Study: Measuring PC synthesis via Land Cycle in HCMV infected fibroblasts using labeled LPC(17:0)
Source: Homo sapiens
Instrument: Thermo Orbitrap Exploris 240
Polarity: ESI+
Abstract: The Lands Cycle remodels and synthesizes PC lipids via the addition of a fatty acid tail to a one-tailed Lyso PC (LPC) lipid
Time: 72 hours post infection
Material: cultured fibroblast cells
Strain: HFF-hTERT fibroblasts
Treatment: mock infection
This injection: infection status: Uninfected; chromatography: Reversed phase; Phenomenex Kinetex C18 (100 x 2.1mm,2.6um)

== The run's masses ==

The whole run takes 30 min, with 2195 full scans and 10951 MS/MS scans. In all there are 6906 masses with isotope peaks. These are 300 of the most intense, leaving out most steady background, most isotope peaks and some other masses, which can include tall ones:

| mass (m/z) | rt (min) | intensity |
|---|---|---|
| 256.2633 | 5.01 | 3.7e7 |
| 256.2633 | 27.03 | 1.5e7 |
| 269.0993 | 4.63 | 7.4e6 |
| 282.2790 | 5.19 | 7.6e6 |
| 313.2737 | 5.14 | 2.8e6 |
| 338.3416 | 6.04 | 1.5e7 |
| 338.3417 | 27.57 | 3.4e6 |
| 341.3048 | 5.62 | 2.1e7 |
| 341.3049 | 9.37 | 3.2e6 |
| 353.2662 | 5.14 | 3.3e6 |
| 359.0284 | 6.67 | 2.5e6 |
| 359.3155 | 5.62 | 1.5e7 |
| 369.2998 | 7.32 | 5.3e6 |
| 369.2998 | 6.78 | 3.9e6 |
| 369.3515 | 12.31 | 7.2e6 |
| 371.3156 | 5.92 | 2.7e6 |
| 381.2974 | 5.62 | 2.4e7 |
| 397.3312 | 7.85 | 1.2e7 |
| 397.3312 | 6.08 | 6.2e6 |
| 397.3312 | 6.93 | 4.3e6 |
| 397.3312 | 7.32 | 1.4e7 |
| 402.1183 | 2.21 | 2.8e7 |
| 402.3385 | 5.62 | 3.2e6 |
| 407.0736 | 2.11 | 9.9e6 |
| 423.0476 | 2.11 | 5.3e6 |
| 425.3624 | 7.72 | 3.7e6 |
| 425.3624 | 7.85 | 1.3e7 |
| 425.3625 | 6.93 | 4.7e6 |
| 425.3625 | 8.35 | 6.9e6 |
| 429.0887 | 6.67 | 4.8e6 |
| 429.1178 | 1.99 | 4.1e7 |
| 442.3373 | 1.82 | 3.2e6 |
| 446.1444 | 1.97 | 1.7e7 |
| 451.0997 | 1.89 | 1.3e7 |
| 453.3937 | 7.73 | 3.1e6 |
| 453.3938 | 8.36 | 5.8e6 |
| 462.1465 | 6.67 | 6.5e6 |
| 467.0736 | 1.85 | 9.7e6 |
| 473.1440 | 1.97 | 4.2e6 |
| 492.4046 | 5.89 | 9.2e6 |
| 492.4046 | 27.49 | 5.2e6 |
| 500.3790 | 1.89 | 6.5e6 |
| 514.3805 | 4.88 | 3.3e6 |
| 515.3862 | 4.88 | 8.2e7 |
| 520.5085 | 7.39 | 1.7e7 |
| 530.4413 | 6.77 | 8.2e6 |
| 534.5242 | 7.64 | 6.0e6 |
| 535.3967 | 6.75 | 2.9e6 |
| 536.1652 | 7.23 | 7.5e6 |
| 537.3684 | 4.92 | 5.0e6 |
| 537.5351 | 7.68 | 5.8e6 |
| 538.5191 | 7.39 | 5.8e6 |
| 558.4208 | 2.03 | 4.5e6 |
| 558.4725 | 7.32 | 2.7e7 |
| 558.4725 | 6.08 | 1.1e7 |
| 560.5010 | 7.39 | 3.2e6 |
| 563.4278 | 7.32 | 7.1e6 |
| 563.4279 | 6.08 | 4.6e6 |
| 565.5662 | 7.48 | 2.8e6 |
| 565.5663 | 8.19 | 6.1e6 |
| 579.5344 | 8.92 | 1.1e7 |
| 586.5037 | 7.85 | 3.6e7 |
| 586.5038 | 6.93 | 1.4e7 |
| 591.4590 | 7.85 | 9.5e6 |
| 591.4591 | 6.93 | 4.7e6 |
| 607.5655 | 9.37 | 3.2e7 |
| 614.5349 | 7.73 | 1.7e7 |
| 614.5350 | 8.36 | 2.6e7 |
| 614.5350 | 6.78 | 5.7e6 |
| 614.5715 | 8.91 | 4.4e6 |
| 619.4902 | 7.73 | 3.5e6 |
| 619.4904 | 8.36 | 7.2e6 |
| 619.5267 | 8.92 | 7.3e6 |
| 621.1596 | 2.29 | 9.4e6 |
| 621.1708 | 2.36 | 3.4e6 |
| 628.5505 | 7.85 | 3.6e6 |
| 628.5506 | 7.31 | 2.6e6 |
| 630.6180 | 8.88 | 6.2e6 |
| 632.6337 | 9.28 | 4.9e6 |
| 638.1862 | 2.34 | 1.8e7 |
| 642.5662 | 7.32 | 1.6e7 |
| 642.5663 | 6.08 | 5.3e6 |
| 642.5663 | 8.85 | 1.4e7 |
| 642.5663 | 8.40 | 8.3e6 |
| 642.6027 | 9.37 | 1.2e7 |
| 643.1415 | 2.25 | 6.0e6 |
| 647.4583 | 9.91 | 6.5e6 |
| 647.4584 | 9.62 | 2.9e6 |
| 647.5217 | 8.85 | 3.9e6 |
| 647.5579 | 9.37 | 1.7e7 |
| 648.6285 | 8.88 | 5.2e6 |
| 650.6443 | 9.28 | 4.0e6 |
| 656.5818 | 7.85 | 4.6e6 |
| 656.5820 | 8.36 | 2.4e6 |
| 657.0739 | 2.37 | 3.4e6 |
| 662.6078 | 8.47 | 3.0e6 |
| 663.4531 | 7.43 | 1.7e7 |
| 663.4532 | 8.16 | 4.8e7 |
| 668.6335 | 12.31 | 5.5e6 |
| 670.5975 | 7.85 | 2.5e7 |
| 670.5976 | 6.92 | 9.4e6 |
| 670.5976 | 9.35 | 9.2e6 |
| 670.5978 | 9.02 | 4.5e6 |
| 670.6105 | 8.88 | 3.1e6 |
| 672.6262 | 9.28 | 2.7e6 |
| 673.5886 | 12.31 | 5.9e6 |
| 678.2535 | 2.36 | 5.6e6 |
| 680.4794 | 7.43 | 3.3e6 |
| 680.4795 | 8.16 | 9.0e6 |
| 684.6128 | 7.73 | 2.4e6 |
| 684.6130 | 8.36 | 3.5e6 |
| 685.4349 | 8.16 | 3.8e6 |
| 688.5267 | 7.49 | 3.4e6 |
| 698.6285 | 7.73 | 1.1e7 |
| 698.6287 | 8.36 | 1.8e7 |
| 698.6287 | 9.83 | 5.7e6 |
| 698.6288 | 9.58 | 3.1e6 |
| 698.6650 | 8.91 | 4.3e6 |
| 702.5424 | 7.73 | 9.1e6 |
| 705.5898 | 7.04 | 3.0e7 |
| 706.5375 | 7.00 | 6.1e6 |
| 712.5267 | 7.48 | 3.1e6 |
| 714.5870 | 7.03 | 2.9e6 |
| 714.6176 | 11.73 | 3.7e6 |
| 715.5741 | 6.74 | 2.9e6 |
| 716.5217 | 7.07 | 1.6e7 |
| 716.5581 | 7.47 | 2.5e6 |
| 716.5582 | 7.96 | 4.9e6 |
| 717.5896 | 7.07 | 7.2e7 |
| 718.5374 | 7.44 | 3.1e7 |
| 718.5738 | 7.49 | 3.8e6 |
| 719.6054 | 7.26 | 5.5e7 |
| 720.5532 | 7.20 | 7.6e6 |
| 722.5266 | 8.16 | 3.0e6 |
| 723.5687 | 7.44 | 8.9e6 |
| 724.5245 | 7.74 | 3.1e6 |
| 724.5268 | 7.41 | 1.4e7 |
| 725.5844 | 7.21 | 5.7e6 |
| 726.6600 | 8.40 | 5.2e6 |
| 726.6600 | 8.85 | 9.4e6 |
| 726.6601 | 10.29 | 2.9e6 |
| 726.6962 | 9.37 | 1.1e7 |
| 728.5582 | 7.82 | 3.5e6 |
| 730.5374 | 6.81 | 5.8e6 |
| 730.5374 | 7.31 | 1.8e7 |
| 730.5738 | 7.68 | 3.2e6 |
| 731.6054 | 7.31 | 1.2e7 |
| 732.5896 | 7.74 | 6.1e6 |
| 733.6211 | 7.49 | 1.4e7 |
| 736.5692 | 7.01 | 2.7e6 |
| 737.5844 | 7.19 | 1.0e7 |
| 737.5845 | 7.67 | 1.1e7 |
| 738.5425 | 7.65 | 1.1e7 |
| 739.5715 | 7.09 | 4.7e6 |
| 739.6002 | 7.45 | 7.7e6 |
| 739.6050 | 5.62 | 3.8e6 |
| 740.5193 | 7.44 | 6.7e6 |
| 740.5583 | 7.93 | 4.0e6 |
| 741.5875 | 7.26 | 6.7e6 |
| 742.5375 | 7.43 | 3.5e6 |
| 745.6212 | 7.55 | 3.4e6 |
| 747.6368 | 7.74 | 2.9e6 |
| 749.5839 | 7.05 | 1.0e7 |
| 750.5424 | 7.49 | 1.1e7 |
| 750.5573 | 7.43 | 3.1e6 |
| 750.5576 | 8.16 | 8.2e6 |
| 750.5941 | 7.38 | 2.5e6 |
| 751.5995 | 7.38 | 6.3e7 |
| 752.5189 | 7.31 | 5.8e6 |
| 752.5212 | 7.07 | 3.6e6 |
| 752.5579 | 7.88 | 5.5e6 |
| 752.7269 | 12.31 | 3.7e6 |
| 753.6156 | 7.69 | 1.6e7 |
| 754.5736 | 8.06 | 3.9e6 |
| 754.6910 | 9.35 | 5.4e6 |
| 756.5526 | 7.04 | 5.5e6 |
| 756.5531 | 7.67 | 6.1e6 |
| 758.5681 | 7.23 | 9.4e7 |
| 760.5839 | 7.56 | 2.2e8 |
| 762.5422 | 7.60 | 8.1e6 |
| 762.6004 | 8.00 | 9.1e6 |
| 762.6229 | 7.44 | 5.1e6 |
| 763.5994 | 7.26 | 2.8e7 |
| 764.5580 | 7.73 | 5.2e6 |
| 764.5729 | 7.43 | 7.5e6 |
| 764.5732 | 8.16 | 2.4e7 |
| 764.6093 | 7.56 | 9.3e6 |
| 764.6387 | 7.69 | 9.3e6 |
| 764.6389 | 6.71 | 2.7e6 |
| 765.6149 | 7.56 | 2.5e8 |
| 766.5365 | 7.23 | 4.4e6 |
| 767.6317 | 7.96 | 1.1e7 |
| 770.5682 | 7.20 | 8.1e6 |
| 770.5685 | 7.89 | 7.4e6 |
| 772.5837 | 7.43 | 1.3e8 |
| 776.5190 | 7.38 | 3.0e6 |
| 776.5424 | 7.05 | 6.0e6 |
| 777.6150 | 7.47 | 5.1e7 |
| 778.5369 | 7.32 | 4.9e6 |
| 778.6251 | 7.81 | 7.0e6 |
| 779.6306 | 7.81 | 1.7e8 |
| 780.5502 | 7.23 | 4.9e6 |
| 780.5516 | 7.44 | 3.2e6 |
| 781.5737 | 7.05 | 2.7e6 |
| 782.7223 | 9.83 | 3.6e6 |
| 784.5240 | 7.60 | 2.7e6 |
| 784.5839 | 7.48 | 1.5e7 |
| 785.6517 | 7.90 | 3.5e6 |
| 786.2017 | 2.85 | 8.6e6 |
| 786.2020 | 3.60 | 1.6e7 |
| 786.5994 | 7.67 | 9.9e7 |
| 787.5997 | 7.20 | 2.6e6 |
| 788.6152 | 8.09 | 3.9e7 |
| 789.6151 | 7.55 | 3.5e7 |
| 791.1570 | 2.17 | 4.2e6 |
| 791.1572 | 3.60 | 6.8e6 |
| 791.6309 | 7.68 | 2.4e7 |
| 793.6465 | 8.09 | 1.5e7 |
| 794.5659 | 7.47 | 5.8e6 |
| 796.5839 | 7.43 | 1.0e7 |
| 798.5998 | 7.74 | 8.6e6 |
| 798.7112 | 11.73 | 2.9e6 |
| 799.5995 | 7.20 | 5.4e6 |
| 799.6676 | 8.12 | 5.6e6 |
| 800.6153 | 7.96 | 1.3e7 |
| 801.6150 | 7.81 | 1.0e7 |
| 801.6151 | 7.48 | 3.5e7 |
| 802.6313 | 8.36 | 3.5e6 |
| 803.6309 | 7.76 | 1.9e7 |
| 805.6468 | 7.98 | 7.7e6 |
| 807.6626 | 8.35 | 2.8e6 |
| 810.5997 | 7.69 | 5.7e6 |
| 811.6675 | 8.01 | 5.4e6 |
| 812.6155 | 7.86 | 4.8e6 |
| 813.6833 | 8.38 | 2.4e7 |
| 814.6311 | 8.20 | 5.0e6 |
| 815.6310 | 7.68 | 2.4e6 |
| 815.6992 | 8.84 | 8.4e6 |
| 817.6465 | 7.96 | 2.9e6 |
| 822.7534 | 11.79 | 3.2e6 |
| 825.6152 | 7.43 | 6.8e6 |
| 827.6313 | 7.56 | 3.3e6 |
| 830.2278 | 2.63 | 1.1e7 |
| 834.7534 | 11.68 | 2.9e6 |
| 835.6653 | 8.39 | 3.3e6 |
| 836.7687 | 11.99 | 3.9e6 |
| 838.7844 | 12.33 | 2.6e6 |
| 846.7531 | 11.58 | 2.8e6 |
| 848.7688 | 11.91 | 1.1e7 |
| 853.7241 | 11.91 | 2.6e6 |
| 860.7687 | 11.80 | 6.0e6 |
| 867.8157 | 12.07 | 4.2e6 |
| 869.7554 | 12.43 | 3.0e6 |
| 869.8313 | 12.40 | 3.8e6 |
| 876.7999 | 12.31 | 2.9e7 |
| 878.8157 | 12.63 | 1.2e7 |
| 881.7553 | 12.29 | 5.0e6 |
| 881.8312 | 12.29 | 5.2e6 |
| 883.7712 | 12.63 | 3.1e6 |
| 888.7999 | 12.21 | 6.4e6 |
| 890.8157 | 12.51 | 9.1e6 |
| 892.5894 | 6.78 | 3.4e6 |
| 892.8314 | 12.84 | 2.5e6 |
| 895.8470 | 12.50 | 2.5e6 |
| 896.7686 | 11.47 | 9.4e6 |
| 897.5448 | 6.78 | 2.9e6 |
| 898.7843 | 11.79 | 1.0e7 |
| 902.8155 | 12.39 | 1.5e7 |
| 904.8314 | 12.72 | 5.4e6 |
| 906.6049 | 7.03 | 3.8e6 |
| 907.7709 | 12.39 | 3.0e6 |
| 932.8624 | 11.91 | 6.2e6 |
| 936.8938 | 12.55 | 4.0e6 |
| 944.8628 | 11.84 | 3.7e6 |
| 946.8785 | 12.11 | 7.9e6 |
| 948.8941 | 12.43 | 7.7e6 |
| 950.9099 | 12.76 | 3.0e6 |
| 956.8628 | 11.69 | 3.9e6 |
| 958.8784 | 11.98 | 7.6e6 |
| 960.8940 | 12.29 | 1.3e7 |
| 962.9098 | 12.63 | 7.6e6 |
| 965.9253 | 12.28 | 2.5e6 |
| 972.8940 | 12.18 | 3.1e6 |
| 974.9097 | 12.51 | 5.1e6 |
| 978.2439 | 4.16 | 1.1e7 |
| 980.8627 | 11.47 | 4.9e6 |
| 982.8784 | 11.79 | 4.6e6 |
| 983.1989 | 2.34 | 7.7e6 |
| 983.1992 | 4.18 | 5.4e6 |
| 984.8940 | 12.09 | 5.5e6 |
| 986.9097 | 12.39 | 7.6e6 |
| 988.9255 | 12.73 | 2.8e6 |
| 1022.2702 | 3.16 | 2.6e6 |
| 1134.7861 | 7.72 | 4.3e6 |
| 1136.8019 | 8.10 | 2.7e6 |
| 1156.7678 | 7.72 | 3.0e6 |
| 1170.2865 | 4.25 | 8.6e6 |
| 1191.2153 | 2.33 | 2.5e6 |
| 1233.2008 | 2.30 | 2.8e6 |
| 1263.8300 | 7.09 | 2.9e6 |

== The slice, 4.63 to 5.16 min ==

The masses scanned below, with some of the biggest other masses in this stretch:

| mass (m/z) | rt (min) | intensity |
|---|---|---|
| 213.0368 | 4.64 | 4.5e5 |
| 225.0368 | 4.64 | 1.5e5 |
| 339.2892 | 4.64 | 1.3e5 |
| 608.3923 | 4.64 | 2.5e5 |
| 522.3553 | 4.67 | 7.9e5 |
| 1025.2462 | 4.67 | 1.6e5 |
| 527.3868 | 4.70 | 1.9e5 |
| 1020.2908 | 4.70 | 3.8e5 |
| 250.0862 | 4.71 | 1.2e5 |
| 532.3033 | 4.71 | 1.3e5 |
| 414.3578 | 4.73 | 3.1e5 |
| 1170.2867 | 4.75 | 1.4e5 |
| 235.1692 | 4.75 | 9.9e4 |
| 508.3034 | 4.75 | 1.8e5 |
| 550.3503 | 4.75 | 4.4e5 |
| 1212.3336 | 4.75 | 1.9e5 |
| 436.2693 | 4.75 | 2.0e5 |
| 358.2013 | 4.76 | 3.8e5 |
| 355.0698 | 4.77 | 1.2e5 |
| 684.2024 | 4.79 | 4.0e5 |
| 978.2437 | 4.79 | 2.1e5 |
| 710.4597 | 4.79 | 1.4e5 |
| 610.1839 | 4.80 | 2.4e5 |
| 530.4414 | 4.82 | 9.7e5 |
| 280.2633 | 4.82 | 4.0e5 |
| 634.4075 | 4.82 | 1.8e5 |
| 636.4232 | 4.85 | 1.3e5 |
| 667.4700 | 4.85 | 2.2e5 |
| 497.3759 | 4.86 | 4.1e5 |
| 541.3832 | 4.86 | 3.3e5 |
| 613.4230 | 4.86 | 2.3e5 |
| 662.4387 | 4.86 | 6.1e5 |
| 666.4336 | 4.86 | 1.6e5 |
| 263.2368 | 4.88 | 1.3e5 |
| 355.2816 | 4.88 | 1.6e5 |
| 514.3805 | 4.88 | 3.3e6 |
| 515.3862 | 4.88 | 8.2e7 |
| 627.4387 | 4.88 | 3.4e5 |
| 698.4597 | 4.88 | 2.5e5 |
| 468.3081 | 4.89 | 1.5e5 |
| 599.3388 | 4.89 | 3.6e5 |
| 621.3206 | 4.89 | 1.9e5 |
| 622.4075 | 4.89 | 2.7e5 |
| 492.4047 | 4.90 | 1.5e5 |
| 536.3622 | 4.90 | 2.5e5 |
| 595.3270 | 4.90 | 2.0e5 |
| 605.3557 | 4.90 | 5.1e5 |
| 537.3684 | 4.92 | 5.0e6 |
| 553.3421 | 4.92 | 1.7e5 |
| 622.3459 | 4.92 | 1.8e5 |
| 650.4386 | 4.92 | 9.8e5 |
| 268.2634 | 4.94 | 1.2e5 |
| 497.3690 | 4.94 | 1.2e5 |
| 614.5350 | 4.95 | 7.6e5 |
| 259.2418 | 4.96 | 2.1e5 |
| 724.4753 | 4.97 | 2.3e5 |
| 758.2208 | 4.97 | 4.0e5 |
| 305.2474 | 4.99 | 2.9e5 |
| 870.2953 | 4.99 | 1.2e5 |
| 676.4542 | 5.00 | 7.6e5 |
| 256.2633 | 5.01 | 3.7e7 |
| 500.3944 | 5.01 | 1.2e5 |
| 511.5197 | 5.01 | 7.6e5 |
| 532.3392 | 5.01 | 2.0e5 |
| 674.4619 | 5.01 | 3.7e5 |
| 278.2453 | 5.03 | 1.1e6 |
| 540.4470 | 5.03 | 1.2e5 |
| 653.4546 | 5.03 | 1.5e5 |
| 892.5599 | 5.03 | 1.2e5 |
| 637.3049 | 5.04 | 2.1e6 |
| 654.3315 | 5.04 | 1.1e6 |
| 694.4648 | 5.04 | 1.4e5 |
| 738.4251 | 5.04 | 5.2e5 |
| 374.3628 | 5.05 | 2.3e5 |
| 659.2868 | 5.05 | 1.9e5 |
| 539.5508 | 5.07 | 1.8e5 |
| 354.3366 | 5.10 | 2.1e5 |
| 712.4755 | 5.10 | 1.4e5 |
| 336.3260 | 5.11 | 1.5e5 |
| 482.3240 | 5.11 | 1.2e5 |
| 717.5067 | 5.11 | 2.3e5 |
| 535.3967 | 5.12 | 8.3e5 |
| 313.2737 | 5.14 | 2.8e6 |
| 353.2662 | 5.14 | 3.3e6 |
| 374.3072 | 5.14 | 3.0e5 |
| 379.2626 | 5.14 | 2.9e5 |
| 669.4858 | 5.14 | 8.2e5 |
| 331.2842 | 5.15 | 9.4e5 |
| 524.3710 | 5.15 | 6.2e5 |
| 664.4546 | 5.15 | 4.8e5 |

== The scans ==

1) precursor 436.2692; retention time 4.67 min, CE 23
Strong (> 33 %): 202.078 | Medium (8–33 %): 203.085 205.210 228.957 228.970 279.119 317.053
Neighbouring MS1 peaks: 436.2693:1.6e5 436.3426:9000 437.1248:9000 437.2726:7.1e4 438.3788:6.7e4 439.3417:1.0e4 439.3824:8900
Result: Formula candidates: C24H38NO6+, score 0.15.

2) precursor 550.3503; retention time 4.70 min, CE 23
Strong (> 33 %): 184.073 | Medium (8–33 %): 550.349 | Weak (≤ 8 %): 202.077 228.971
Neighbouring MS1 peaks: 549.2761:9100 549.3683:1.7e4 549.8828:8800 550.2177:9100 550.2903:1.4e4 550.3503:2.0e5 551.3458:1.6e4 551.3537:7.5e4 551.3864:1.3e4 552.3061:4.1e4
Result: Composition C27H53NO8P+; not identified further. Class: Glycerophospholipids.
Structure candidates, most likely first:
  CCCCCCCCC=CCCCCCCCC(=O)OCC(COP(=O)(O)OCC[N+](C)(C)C)OC=O as [M+H]+: 0.10
  CCCCCCCCC=CCCCCCCCC(=O)OC(COC=O)COP(=O)(O)OCC[N+](C)(C)C as [M]+: 0.07
  other: 0.83
Assigned peaks:
  550.349 C27H53NO8P+ (precursor)
  184.073 C5H15NO4P+

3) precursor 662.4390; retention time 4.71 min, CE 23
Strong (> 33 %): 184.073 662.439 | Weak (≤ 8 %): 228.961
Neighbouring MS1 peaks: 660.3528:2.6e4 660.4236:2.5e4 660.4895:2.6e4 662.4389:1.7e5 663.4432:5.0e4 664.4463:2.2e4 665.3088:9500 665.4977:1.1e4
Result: Best ion formula, uncertain: C34H65NO9P+.
Assigned peaks:
  662.439 C34H65NO9P+ (precursor)
  184.073 C5H15NO4P+

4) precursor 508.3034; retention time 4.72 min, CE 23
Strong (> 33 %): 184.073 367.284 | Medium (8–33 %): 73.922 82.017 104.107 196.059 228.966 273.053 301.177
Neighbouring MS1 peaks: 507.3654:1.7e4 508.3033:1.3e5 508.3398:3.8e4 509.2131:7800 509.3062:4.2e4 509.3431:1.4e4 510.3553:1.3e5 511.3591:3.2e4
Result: Composition C24H47NO8P+; not identified further. Class: Glycerophospholipids.
Assigned peaks:
  367.284 C22H39O4+
  301.177 C12H30O6P+
  273.053 C11H14O6P+
  184.073 C5H15NO4P+
  104.107 C5H14NO+

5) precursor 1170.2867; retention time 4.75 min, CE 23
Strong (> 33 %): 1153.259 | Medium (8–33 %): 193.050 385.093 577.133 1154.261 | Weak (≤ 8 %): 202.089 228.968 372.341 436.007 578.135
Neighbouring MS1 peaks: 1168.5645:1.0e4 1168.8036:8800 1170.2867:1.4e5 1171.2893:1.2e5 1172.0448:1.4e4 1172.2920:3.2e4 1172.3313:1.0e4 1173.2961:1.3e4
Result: [M+NH4]+ of C60H48O24; best candidate, uncertain: O=C1OCCOC(=O)c2ccc(cc2)C(=O)OCCOC(=O)c2ccc(cc2)C(=O)OCCOC(=O)c2ccc(cc2)C(=O)OCCOC(=O)c2ccc(cc2)C(=O)OCCOC(=O)c2ccc(cc2)C(=O)OCCOC(=O)c2ccc1cc2.
Structure candidates for C60H48O24 [M+NH4]+, most likely first:
  O=C1OCCOC(=O)c2ccc(cc2)C(=O)OCCOC(=O)c2ccc(cc2)C(=O)OCCOC(=O)c2ccc(cc2)C(=O)OCCOC(=O)c2ccc(cc2)C(=O)OCCOC(=O)c2ccc(cc2)C(=O)OCCOC(=O)c2ccc1cc2: 0.66
  other: 0.34
Assigned peaks:
  1153.259 C60H49O24+
  385.093 C20H17O8+
  193.050 C10H9O4+

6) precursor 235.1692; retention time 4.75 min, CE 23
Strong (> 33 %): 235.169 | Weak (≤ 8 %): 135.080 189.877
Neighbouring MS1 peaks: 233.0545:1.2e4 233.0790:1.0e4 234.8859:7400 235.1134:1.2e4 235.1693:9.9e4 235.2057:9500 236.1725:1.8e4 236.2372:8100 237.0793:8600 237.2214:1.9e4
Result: Composition C15H23O2+; not identified further. This scan alone may not settle the call.
Assigned peaks:
  235.169 C15H23O2+ (precursor)
  135.080 C9H11O+

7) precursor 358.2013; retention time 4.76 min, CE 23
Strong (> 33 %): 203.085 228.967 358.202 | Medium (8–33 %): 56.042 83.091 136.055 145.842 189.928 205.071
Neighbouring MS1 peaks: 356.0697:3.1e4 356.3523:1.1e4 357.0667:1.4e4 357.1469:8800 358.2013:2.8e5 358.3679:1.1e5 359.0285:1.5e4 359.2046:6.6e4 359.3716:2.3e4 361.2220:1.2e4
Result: Best ion formula, uncertain: C21H28NO4+. This scan alone may not settle the call.

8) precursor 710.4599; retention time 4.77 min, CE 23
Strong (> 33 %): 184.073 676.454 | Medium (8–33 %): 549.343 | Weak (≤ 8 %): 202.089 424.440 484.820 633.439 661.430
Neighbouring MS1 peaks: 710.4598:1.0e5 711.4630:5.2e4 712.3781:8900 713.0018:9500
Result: Best ion formula, uncertain: C35H69NO11P+. This ion alone may not settle the call.
Assigned peaks:
  184.073 C5H15NO4P+

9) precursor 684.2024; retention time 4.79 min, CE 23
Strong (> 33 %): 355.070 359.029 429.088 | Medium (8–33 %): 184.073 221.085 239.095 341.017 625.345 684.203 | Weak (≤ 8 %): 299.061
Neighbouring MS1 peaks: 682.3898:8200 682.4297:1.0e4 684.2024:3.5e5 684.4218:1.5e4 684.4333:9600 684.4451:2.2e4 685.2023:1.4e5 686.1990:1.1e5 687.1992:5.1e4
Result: Likely siloxane background ion.

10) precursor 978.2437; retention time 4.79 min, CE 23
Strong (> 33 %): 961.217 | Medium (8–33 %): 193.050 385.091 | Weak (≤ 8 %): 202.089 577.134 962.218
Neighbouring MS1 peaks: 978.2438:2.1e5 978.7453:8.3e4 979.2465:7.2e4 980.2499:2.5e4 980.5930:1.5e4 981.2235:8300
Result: Likely O=C1OCCOC(=O)c2ccc(cc2)C(=O)OCCOC(=O)c2ccc(cc2)C(=O)OCCOC(=O)c2ccc(cc2)C(=O)OCCOC(=O)c2ccc(cc2)C(=O)OCCOC(=O)c2ccc1cc2 (C50H40O20, [M+NH4]+).
Structure candidates for C50H40O20 [M+NH4]+, most likely first:
  O=C1OCCOC(=O)c2ccc(cc2)C(=O)OCCOC(=O)c2ccc(cc2)C(=O)OCCOC(=O)c2ccc(cc2)C(=O)OCCOC(=O)c2ccc(cc2)C(=O)OCCOC(=O)c2ccc1cc2: 0.80
  other: 0.20
Assigned peaks:
  961.217 C50H41O20+
  577.134 C30H25O12+
  385.091 C20H17O8+
  193.050 C10H9O4+

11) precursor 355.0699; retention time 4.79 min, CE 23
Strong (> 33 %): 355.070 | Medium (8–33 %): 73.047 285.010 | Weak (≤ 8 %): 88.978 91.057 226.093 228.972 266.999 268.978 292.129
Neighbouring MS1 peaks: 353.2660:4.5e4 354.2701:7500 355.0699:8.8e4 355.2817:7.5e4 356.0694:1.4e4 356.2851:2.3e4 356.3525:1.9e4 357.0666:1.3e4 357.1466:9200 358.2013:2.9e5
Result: Likely siloxane background ion.

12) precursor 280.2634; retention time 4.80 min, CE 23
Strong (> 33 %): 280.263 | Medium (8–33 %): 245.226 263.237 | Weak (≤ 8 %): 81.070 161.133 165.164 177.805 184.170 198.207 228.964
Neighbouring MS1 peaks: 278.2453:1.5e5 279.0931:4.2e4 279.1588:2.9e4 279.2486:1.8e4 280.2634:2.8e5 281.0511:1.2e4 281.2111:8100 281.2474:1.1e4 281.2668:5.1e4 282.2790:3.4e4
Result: Tentatively the lipid FA 18:2 amide (C18H33NO, [M+H]+).
Assigned peaks:
  280.263 C18H34NO+ (precursor)
  263.237 C18H31O+
  245.226 C18H29+
  184.170 C11H22NO+
  165.164 C12H21+
  81.070 C6H9+

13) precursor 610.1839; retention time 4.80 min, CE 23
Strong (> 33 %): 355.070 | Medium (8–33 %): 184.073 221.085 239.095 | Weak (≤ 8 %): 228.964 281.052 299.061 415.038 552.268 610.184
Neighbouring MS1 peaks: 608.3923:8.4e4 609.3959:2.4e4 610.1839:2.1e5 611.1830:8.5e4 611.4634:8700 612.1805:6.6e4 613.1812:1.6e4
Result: Likely siloxane background ion.

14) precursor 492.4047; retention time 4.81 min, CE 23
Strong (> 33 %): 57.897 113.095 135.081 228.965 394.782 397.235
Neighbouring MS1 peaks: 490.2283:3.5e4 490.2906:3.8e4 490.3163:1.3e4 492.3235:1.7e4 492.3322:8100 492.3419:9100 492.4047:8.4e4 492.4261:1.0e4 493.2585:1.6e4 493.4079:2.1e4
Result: Best ion formula, uncertain: C30H54NO4+. This scan alone may not settle the call. Some main peaks are unassigned, so the spectrum may be mixed.

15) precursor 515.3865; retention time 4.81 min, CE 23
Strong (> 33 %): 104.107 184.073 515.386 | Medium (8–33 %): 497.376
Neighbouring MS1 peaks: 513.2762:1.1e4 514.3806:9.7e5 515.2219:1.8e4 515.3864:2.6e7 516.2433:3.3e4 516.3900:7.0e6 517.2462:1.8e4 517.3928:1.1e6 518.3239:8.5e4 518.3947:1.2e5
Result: Formula candidates: C28H55N2O4S+, score 0.58. Top candidate: [M+H]+ of C28H54N2O4S. Assuming C28H55N2O4S+: assigned ions: 497.376 C28H53N2O3S+, 104.107 C5H14NO+. Neutral losses: H2O to 497.376.

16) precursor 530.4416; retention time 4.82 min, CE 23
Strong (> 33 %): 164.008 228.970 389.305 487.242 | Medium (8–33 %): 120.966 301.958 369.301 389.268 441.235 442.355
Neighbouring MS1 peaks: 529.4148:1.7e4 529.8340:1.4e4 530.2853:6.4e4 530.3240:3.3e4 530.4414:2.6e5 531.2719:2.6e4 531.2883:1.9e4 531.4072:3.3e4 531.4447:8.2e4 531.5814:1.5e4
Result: Best ion formula, uncertain: C30H60NO6+. This scan alone may not settle the call. Some main peaks are unassigned, so the spectrum may be mixed.

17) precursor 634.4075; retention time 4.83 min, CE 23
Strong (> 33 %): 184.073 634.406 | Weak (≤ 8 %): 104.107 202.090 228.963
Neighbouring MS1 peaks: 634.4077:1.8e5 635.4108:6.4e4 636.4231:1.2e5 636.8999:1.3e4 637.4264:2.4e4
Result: Likely the lipid PS 26:0 (C32H62NO10P, [M+H-H2O]+).
Assigned peaks:
  634.406 C32H61NO9P+ (precursor)
  184.073 C5H15NO4P+

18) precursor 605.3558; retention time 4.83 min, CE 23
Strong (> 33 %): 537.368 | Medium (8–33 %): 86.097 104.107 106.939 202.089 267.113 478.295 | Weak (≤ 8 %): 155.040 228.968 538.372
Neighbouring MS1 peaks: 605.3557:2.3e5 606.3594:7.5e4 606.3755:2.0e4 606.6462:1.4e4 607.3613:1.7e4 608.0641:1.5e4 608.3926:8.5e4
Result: No confident match or formula.

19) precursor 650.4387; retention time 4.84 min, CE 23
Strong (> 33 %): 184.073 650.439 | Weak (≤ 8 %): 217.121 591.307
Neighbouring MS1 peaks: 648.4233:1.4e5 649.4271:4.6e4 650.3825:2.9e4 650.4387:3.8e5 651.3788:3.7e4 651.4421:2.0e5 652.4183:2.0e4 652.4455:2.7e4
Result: Composition C33H65NO9P+; not identified further. Class: Glycerophospholipids.
Assigned peaks:
  650.439 C33H65NO9P+ (precursor)
  184.073 C5H15NO4P+

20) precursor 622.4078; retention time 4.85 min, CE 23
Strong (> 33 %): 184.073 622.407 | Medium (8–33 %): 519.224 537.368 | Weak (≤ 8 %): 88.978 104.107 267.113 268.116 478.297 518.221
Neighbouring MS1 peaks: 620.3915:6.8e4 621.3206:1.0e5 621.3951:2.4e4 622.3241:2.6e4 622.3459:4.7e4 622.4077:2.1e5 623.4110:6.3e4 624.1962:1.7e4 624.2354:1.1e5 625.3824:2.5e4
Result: Tentatively the lipid PC 23:1;O (C31H60NO9P, [M+H]+).
Assigned peaks:
  622.407 C31H61NO9P+ (precursor)
  184.073 C5H15NO4P+
  104.107 C5H14NO+

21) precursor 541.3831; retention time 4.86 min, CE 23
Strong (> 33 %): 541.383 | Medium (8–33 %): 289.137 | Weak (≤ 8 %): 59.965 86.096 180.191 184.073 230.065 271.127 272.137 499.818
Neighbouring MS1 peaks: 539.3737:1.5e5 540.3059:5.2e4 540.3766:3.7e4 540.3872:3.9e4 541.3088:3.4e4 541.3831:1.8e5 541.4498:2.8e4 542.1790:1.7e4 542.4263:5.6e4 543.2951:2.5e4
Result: No confident match or formula.

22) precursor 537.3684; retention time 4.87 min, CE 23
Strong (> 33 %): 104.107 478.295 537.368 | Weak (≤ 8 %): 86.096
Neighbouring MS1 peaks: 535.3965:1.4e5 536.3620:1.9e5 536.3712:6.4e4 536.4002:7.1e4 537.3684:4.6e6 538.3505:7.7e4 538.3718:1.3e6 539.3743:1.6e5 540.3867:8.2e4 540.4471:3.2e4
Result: Neutral losses: C3H9N to 478.295.

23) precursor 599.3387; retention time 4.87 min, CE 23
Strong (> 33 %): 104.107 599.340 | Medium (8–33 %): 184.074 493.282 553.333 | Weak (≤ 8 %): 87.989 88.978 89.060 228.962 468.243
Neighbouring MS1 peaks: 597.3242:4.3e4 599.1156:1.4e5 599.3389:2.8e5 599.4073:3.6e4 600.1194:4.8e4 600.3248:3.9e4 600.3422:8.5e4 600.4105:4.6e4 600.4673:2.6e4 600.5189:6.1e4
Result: Neutral losses: CH2O2 to 553.333.

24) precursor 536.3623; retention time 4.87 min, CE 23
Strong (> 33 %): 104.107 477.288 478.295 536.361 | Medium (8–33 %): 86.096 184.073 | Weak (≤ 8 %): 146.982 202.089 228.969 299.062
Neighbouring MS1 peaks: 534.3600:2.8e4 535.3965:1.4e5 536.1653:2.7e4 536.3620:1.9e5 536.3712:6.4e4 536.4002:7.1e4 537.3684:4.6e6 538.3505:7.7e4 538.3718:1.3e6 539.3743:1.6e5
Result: Neutral losses: C3H9N to 477.288.

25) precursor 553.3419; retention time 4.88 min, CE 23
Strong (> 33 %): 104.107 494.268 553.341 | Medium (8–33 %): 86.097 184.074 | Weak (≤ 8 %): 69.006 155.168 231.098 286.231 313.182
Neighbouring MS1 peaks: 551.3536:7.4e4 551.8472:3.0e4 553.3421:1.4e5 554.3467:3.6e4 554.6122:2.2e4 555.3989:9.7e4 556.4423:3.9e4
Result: Neutral losses: C3H9N to 494.268.

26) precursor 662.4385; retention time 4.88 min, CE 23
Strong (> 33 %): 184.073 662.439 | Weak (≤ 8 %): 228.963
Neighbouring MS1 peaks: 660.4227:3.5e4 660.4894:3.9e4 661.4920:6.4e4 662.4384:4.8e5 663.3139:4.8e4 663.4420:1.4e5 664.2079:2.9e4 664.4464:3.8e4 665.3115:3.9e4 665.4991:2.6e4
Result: C34H65NO9P+; most likely C34H66NO10P as [M+H-H2O]+. No structure assigned. This scan alone may not settle the call.
Assigned peaks:
  662.439 C34H65NO9P+ (precursor)
  184.073 C5H15NO4P+

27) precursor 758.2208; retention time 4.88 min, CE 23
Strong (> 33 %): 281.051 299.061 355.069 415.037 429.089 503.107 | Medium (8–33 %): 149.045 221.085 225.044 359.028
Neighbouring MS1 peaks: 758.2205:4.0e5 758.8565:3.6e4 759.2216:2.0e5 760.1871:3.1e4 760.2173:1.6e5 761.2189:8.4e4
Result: No annotation.

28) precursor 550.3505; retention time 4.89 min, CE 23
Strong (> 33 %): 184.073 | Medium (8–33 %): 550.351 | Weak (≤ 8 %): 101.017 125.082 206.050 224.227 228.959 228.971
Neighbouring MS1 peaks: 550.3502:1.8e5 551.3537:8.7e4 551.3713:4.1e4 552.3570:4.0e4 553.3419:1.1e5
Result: Tentatively the lipid PC 19:1 (C27H52NO8P, [M+H]+).
Assigned peaks:
  550.351 C27H53NO8P+ (precursor)
  184.073 C5H15NO4P+

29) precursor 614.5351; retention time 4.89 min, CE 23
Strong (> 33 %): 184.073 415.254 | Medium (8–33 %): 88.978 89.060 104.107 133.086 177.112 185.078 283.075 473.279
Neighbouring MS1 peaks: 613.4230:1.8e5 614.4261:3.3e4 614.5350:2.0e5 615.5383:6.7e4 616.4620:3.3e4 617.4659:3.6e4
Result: Not annotated.

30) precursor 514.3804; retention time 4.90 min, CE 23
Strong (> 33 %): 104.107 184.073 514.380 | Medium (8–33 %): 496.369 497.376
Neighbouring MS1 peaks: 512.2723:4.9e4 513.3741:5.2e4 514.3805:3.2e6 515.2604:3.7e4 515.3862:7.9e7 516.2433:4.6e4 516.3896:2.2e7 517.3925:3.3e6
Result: Neutral losses: H2O to 496.369.

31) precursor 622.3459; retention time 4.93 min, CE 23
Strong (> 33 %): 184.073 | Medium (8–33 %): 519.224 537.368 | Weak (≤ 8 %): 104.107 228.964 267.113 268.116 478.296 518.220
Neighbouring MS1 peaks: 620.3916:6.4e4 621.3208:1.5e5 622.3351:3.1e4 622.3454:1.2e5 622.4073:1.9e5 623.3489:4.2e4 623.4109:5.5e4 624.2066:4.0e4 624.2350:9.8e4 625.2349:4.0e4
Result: Formula candidates: C33H49N3NaO7+, score 0.15. The spectrum may be mixed.

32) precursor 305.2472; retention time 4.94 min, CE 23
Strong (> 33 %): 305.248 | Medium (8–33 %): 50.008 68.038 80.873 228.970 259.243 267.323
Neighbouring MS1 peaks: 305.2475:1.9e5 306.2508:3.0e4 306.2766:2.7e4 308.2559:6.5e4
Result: Best ion formula, uncertain: C20H33O2+.

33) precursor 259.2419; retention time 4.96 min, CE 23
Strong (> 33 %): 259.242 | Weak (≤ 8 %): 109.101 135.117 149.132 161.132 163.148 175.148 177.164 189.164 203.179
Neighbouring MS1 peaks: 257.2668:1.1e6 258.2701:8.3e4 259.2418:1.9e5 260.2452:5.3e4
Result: Appears at about the same time as scan 32, whose fragments include this mass, so it may be a piece broken off in the ion source. Without that clue: Composition C19H31+; not identified further.
Assigned peaks:
  259.242 C19H31+ (precursor)
  203.179 C15H23+
  189.164 C14H21+
  177.164 C13H21+
  175.148 C13H19+
  163.148 C12H19+
  161.132 C12H17+
  149.132 C11H17+
  135.117 C10H15+
  109.101 C8H13+

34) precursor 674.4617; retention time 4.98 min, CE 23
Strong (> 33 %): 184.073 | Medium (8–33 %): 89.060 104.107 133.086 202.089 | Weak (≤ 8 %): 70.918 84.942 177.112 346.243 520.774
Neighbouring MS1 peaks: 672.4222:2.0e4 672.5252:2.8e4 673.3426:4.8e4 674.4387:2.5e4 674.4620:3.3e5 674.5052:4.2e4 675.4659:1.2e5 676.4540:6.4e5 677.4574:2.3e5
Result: Unknown.

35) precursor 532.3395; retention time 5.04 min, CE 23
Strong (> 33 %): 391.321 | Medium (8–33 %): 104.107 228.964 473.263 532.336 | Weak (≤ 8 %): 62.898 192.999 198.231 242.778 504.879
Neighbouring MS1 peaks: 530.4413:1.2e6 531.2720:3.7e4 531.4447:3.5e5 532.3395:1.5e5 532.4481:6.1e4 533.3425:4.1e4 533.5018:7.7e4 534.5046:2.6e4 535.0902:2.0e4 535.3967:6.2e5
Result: LPE 22:3, C27H50NO7P, [M+H]+; lysophosphatidylethanolamine by its class-specific fragments.
Assigned peaks:
  532.336 C27H51NO7P+ (precursor)
  391.321 C25H43O3+

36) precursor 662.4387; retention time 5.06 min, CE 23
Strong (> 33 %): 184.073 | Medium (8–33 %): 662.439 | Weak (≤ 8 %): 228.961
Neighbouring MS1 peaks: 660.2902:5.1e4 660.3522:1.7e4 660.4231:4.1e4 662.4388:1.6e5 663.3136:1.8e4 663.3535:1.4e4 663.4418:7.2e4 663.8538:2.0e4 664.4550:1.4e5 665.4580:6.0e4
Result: Tentatively the lipid PS O-28:2 (C34H64NO9P, [M+H]+).
Assigned peaks:
  662.439 C34H65NO9P+ (precursor)
  184.073 C5H15NO4P+

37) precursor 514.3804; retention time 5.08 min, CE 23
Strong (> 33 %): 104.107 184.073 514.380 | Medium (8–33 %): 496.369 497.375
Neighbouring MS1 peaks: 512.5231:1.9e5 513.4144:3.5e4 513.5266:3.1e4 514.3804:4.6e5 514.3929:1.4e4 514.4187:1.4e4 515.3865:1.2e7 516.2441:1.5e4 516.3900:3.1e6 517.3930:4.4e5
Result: Neutral losses: H2O to 496.369.

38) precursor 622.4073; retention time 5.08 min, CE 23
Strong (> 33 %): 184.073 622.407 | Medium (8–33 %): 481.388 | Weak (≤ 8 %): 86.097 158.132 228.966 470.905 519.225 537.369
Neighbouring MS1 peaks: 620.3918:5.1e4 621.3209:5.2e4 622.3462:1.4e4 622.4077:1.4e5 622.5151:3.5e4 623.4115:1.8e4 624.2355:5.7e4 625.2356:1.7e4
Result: Best ion formula, uncertain: C31H61NO9P+. Class: Glycerophospholipids.
Assigned peaks:
  622.407 C31H61NO9P+ (precursor)
  481.388 C29H53O5+
  184.073 C5H15NO4P+

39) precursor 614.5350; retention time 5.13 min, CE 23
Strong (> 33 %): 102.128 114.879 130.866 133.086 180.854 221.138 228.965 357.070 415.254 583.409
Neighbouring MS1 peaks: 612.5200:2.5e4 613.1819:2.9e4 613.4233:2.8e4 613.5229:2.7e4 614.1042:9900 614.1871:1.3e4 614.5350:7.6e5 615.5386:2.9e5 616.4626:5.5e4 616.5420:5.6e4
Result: Composition C36H72NO6+; not identified further. This scan alone may not settle the call. Some main peaks are unassigned, so the spectrum may be mixed.

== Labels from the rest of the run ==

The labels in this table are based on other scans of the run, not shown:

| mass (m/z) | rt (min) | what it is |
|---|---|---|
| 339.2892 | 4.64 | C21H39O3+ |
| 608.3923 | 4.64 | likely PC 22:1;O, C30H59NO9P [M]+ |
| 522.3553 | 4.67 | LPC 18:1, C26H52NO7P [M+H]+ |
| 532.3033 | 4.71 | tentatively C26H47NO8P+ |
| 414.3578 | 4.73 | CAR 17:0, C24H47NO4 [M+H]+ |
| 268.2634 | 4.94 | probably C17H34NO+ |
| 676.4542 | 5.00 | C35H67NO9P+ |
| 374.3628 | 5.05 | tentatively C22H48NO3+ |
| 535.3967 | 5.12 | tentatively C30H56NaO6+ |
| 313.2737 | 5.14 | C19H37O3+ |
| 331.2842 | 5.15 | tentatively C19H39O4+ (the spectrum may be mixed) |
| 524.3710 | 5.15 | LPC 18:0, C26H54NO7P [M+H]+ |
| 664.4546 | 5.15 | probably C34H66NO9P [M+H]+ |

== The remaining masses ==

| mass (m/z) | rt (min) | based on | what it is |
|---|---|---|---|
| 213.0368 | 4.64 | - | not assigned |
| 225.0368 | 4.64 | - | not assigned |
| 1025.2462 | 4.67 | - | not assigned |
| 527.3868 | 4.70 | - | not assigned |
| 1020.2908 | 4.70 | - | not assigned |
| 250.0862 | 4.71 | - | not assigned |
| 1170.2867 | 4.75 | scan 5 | tentatively O=C1OCCOC(=O)c2ccc(cc2)C(=O)OCCOC(=O)c2ccc(cc2)C(=O)OCCOC(=O)c2ccc(cc2)C(=O)OCCOC(=O)c2ccc(cc2)C(=O)OCCOC(=O)c2ccc(cc2)C(=O)OCCOC(=O)c2ccc1cc2, C60H48O24 [M+NH4]+ |
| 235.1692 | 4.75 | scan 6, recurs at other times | probably C15H23O2+ (perhaps background, or a peak's tail) |
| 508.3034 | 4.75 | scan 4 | C24H47NO8P+ |
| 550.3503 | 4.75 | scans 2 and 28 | tentatively PC 19:1, C27H52NO8P [M+H]+ |
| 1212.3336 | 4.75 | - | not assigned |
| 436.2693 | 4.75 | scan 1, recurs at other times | not assigned (perhaps background, or a peak's tail) |
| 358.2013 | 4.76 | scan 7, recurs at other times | tentatively C21H28NO4+ (perhaps background, or a peak's tail) |
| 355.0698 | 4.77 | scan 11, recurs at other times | probably a siloxane background ion (perhaps background, or a peak's tail) |
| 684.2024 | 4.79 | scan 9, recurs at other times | probably a siloxane background ion (perhaps background, or a peak's tail) |
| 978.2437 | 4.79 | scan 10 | likely O=C1OCCOC(=O)c2ccc(cc2)C(=O)OCCOC(=O)c2ccc(cc2)C(=O)OCCOC(=O)c2ccc(cc2)C(=O)OCCOC(=O)c2ccc(cc2)C(=O)OCCOC(=O)c2ccc1cc2, C50H40O20 [M+NH4]+, usually a lab contaminant |
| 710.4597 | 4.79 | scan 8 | tentatively C35H69NO11P+ |
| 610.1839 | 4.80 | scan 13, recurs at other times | probably a siloxane background ion (perhaps background, or a peak's tail) |
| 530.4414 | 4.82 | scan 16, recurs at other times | tentatively C30H60NO6+ (the spectrum may be mixed) (perhaps background, or a peak's tail) |
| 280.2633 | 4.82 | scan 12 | tentatively FA 18:2 amide, C18H33NO [M+H]+ |
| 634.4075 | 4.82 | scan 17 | likely PS 26:0, C32H62NO10P [M+H-H2O]+ |
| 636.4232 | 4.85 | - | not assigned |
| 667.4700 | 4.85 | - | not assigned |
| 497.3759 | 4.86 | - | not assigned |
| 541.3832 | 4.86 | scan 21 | not assigned |
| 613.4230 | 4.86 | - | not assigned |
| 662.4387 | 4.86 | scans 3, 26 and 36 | tentatively PS O-28:2, C34H64NO9P [M+H]+ |
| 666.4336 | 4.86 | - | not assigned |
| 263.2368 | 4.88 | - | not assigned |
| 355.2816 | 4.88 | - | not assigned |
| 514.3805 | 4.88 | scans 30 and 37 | not assigned |
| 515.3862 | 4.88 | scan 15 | not assigned |
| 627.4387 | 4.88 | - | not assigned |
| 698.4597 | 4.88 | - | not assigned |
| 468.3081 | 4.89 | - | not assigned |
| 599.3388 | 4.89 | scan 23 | not assigned |
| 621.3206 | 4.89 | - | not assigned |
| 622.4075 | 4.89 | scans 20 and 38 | tentatively PC 23:1;O, C31H60NO9P [M+H]+ |
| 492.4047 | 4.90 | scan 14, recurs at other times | tentatively C30H54NO4+ (the spectrum may be mixed) (perhaps background, or a peak's tail) |
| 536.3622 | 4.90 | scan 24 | not assigned |
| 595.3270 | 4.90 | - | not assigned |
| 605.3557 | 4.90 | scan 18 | not assigned |
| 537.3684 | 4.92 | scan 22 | not assigned |
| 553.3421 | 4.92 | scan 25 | not assigned |
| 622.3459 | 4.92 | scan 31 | not assigned |
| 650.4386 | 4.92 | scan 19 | C33H65NO9P+ |
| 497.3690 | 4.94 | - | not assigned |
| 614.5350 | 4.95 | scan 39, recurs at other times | probably C36H72NO6+ (the spectrum may be mixed) (perhaps background, or a peak's tail) |
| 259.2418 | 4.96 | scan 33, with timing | C19H31+, probably an in-source fragment of the molecule that gives 305.2474 (tentatively C20H33O2+) |
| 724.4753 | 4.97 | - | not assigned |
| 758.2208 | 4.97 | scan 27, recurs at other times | not assigned (perhaps background, or a peak's tail) |
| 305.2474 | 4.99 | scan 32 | tentatively C20H33O2+ |
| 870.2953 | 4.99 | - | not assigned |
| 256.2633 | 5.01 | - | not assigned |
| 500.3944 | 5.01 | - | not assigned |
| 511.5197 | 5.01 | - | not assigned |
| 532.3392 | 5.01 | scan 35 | LPE 22:3, C27H50NO7P [M+H]+ |
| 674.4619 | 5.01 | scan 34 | not assigned |
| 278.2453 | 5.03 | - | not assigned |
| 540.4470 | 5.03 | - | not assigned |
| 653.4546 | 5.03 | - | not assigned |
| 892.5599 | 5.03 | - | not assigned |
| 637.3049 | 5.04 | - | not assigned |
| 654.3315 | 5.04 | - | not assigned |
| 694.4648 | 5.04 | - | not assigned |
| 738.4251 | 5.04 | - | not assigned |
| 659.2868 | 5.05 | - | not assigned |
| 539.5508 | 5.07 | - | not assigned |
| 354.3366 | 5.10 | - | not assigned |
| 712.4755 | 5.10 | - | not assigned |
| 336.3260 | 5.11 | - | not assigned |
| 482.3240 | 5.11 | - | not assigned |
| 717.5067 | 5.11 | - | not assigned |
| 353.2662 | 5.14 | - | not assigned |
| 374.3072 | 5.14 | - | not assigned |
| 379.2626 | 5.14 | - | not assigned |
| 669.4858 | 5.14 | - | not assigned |